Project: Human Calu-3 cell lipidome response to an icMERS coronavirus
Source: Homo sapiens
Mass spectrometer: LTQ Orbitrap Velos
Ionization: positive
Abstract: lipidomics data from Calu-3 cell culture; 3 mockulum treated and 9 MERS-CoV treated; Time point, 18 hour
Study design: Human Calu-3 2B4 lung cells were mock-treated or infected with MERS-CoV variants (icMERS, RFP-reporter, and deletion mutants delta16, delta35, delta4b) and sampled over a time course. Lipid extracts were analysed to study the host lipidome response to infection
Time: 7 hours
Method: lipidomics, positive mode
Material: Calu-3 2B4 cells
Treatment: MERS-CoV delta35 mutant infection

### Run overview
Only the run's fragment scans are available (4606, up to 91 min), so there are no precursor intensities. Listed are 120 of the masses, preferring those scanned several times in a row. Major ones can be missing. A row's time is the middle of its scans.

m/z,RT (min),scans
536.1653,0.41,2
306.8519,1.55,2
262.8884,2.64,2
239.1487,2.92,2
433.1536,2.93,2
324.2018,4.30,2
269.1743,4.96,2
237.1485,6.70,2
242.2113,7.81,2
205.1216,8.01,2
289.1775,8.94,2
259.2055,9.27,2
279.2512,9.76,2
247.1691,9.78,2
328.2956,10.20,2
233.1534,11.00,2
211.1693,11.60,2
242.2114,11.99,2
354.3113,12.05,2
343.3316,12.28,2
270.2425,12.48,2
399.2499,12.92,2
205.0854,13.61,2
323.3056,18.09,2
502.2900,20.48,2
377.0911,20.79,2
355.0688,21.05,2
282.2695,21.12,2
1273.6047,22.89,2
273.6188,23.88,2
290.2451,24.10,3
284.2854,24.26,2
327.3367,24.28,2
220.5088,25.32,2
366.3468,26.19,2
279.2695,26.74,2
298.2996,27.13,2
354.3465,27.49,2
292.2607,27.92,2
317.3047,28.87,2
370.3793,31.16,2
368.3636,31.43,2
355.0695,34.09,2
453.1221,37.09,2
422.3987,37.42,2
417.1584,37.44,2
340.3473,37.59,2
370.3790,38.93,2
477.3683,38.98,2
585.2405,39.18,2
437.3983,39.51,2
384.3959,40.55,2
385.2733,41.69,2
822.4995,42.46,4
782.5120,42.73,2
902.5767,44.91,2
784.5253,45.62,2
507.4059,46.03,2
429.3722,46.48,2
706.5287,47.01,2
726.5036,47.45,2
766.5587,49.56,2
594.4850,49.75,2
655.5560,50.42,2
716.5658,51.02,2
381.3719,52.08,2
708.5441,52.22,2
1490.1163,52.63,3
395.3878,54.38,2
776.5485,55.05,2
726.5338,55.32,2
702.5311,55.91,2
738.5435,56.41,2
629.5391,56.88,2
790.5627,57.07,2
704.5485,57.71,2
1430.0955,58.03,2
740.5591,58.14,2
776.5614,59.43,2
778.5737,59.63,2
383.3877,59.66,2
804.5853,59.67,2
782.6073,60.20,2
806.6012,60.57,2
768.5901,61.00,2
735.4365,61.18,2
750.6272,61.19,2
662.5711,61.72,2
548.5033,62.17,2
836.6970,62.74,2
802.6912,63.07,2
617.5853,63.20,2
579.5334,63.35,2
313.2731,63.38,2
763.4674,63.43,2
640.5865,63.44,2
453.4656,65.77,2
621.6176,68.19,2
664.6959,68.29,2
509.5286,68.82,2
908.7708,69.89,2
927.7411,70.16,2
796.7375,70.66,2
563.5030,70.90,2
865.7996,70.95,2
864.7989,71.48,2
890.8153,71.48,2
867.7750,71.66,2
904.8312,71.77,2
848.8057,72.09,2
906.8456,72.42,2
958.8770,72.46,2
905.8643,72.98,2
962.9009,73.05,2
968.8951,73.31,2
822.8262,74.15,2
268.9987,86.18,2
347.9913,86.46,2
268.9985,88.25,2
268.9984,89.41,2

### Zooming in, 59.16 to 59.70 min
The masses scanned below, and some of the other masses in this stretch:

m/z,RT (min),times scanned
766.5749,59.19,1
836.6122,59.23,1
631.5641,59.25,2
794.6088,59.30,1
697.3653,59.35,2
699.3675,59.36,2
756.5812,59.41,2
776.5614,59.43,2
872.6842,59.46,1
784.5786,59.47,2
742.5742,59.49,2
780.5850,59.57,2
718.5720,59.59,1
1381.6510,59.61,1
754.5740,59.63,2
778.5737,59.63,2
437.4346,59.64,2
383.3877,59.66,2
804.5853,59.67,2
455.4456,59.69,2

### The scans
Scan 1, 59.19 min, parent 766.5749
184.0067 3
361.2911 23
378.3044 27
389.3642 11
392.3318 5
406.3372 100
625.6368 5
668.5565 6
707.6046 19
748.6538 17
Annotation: Ion formula probably C44H81NO7P+. This scan alone may not settle the call.
Annotated peaks: m/z 389.3642 C26H47NO+•; m/z 392.3318 C28H42N+

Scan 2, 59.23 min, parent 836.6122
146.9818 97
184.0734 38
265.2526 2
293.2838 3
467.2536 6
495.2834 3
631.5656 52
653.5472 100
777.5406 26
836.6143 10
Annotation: C46H88NNaO8P+; most likely C46H88NO8P as [M+Na]+. No structure assigned. Class: Glycerophospholipids. This scan alone may not settle the call.
Annotated peaks: m/z 146.9818 C2H5NaO4P+; m/z 467.2536 C23H41NaO6P+; m/z 777.5406 C43H79NaO8P+; m/z 836.6143 C46H88NNaO8P+ precursor

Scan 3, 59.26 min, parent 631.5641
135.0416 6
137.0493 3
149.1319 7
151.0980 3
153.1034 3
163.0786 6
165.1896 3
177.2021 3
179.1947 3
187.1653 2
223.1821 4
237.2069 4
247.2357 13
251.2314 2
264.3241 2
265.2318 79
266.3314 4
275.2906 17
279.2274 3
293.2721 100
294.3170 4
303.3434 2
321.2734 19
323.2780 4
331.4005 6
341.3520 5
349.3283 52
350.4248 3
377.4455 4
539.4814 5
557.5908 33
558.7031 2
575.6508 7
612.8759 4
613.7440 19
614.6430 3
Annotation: Ion formula probably C41H75O4+. This scan alone may not settle the call.

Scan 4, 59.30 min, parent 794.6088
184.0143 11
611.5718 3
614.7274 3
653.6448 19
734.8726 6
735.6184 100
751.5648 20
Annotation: Ion formula probably C46H85NO7P+. This scan alone may not settle the call.

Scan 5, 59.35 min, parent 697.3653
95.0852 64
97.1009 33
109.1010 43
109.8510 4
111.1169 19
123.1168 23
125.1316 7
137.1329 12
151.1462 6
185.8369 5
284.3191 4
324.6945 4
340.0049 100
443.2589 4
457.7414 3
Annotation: By mass alone: 137.1329 C10H17+, 123.1168 C9H15+, 111.1169 C8H15+, 109.1010 C8H13+, 97.1009 C7H13+, 95.0852 C7H11+. No confident formula. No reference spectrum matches.

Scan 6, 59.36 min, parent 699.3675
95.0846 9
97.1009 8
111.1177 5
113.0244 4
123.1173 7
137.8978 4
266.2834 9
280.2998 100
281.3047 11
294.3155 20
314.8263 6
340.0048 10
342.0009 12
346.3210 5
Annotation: By mass alone: 123.1173 C9H15+, 97.1009 C7H13+. No confident formula. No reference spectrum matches.

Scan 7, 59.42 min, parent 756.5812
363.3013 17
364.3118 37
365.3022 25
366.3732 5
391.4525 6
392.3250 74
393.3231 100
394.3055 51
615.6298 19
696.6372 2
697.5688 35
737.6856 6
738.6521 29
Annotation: Ion formula probably C43H81NO7P+. What was isolated is the M+2 isotope of that ion.

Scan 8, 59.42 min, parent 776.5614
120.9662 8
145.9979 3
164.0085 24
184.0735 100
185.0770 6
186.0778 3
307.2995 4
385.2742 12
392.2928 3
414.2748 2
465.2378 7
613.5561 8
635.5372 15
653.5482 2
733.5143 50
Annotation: Ion formula probably C45H79NO7P+. This scan alone may not settle the call.
Annotated peaks: m/z 184.0735 C5H15NO4P+; m/z 307.2995 C21H39O+; m/z 385.2742 C25H37O3+; m/z 613.5561 C41H73O3+; m/z 733.5143 C43H74O7P+

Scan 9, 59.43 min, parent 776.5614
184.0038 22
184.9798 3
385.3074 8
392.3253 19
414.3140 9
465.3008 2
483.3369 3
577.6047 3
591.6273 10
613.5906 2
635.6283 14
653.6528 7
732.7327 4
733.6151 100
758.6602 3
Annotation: Ion formula probably C45H79NO7P+. This scan alone may not settle the call. Some main peaks are unassigned, so the spectrum may be mixed.

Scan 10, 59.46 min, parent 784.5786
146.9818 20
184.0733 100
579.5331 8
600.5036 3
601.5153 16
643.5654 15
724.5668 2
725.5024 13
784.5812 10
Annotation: Ion formula probably C42H84NNaO8P+. This ion alone may not settle the call.
Annotated peaks: m/z 146.9818 C2H5NaO4P+; m/z 601.5153 C37H70NaO4+; m/z 643.5654 C40H76NaO4+; m/z 784.5812 C42H84NNaO8P+ precursor

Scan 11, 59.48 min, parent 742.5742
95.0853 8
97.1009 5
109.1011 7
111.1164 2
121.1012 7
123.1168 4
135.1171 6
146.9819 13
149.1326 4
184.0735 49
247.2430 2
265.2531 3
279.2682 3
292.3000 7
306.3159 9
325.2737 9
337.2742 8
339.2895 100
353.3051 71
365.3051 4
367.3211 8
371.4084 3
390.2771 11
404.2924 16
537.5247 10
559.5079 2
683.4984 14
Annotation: Ion formula probably C42H81NO7P+.
Annotated peaks: m/z 95.0853 C7H11+; m/z 97.1009 C7H13+; m/z 109.1011 C8H13+; m/z 121.1012 C9H13+; m/z 135.1171 C10H15+; m/z 184.0735 C5H15NO4P+; m/z 292.3000 C20H38N+; m/z 306.3159 C21H40N+; m/z 325.2737 C20H37O3+; m/z 337.2742 C21H37O3+; m/z 339.2895 C21H39O3+; m/z 353.3051 C22H41O3+; m/z 365.3051 C23H41O3+; m/z 367.3211 C23H43O3+; m/z 390.2771 C20H41NO4P+; m/z 404.2924 C21H43NO4P+; m/z 537.5247 C35H69O3+; m/z 683.4984 C39H72O7P+

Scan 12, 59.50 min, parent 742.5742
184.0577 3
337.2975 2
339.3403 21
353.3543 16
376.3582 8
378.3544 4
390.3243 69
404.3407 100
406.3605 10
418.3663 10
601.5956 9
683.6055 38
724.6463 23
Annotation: Tentatively the lipid PC 34:1 (C42H82NO8P, [M+H-H2O]+).
Annotated peaks: m/z 376.3582 C25H46NO+; m/z 418.3663 C27H48NO2+

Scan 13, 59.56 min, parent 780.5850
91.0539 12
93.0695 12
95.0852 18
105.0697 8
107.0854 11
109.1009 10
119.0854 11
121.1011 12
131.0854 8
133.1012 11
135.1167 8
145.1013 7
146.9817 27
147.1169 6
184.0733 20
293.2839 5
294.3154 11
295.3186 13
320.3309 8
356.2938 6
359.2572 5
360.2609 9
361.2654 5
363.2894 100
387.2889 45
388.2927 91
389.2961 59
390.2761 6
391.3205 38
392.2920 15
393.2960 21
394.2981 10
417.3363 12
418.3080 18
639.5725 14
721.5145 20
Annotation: Precursor loses C3H9N to 721.5145. By mass alone: 147.1169 C11H15+, 145.1013 C11H13+, 135.1167 C10H15+, 133.1012 C10H13+, 131.0854 C10H11+, 121.1011 C9H13+, 119.0854 C9H11+, 109.1009 C8H13+, 107.0854 C8H11+, 105.0697 C8H9+, 95.0852 C7H11+, 93.0695 C7H9+, 91.0539 C7H7+. No confident formula. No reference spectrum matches.

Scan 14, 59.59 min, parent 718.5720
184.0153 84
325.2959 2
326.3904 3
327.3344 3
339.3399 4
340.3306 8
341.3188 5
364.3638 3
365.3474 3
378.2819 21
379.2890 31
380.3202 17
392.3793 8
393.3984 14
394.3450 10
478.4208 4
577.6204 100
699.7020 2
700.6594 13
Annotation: Ion formula probably C40H81NO7P+. This scan alone may not settle the call.

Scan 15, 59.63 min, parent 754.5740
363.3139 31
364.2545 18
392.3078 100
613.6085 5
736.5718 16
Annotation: Tentatively the lipid PE O-38:4 (C43H80NO7P, [M+H]+).
Annotated peaks: m/z 363.3139 C23H41NO2+•

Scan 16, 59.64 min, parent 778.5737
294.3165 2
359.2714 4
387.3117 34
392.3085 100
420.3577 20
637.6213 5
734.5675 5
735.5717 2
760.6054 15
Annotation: The ion is C45H81NO7P+. This scan alone may not settle the call.
Annotated peaks: m/z 359.2714 C20H40O3P+

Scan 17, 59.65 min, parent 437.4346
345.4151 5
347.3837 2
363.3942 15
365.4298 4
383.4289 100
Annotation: Ion formula probably C29H57O2+. This ion alone may not settle the call. Some main peaks are unassigned, so the spectrum may be mixed.

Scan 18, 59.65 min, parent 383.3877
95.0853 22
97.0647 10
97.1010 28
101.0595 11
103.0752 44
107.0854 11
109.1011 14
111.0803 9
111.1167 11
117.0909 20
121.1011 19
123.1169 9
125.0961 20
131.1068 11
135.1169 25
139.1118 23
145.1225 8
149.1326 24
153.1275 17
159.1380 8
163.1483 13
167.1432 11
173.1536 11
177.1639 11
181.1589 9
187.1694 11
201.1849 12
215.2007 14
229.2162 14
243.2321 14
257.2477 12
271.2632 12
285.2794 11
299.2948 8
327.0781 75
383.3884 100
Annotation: C25H51O2+; most likely C25H50O2 as [M+H]+. No structure assigned. Class: Fatty Acyls.
Annotated peaks: m/z 95.0853 C7H11+; m/z 97.0647 C6H9O+; m/z 97.1010 C7H13+; m/z 101.0595 C5H9O2+; m/z 103.0752 C5H11O2+; m/z 107.0854 C8H11+; m/z 109.1011 C8H13+; m/z 111.0803 C7H11O+; m/z 111.1167 C8H15+; m/z 117.0909 C6H13O2+; m/z 121.1011 C9H13+; m/z 123.1169 C9H15+; m/z 125.0961 C8H13O+; m/z 131.1068 C7H15O2+; m/z 135.1169 C10H15+; m/z 139.1118 C9H15O+; m/z 145.1225 C8H17O2+; m/z 149.1326 C11H17+; m/z 153.1275 C10H17O+; m/z 159.1380 C9H19O2+; m/z 163.1483 C12H19+; m/z 167.1432 C11H19O+; m/z 173.1536 C10H21O2+; m/z 177.1639 C13H21+; m/z 181.1589 C12H21O+; m/z 187.1694 C11H23O2+; m/z 201.1849 C12H25O2+; m/z 215.2007 C13H27O2+; m/z 229.2162 C14H29O2+; m/z 243.2321 C15H31O2+; m/z 257.2477 C16H33O2+; m/z 271.2632 C17H35O2+; m/z 285.2794 C18H37O2+; m/z 299.2948 C19H39O2+; m/z 383.3884 C25H51O2+ precursor
Chance of each structure for C25H50O2 [M+H]+: Methyl tetracosanoate, CCCCCCCCCCCCCCCCCCCCCCCC(=O)OC 0.38; something else 0.62

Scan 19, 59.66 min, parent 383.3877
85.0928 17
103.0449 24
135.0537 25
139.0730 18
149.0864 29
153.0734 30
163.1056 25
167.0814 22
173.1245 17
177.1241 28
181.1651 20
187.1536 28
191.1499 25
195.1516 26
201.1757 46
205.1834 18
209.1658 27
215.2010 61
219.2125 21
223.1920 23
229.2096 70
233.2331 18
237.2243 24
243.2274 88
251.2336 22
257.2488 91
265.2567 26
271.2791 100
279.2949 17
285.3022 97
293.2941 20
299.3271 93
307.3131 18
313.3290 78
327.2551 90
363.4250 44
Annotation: Ion formula probably C25H51O2+. This scan alone may not settle the call. Some main peaks are unassigned, so the spectrum may be mixed.

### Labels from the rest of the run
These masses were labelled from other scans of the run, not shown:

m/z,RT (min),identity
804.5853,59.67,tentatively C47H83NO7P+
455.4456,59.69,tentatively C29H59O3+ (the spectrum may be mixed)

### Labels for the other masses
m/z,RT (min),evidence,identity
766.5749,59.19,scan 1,tentatively C44H81NO7P+
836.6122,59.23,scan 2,probably C46H88NO8P [M+Na]+
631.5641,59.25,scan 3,tentatively C41H75O4+
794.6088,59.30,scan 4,tentatively C46H85NO7P+
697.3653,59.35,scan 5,unknown
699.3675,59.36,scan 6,unknown
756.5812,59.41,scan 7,perhaps an isotope peak of C43H81NO7P+
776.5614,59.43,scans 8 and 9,tentatively C45H79NO7P+
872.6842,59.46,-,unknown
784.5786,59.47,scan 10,tentatively C42H84NNaO8P+
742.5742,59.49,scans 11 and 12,"tentatively PC 34:1, C42H82NO8P [M+H-H2O]+"
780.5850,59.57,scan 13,unknown
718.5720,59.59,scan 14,tentatively C40H81NO7P+
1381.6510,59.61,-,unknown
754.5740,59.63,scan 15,"tentatively PE O-38:4, C43H80NO7P [M+H]+"
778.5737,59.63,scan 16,probably C45H81NO7P+
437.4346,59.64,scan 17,tentatively C29H57O2+ (the spectrum may be mixed)
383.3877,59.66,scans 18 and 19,probably C25H50O2 [M+H]+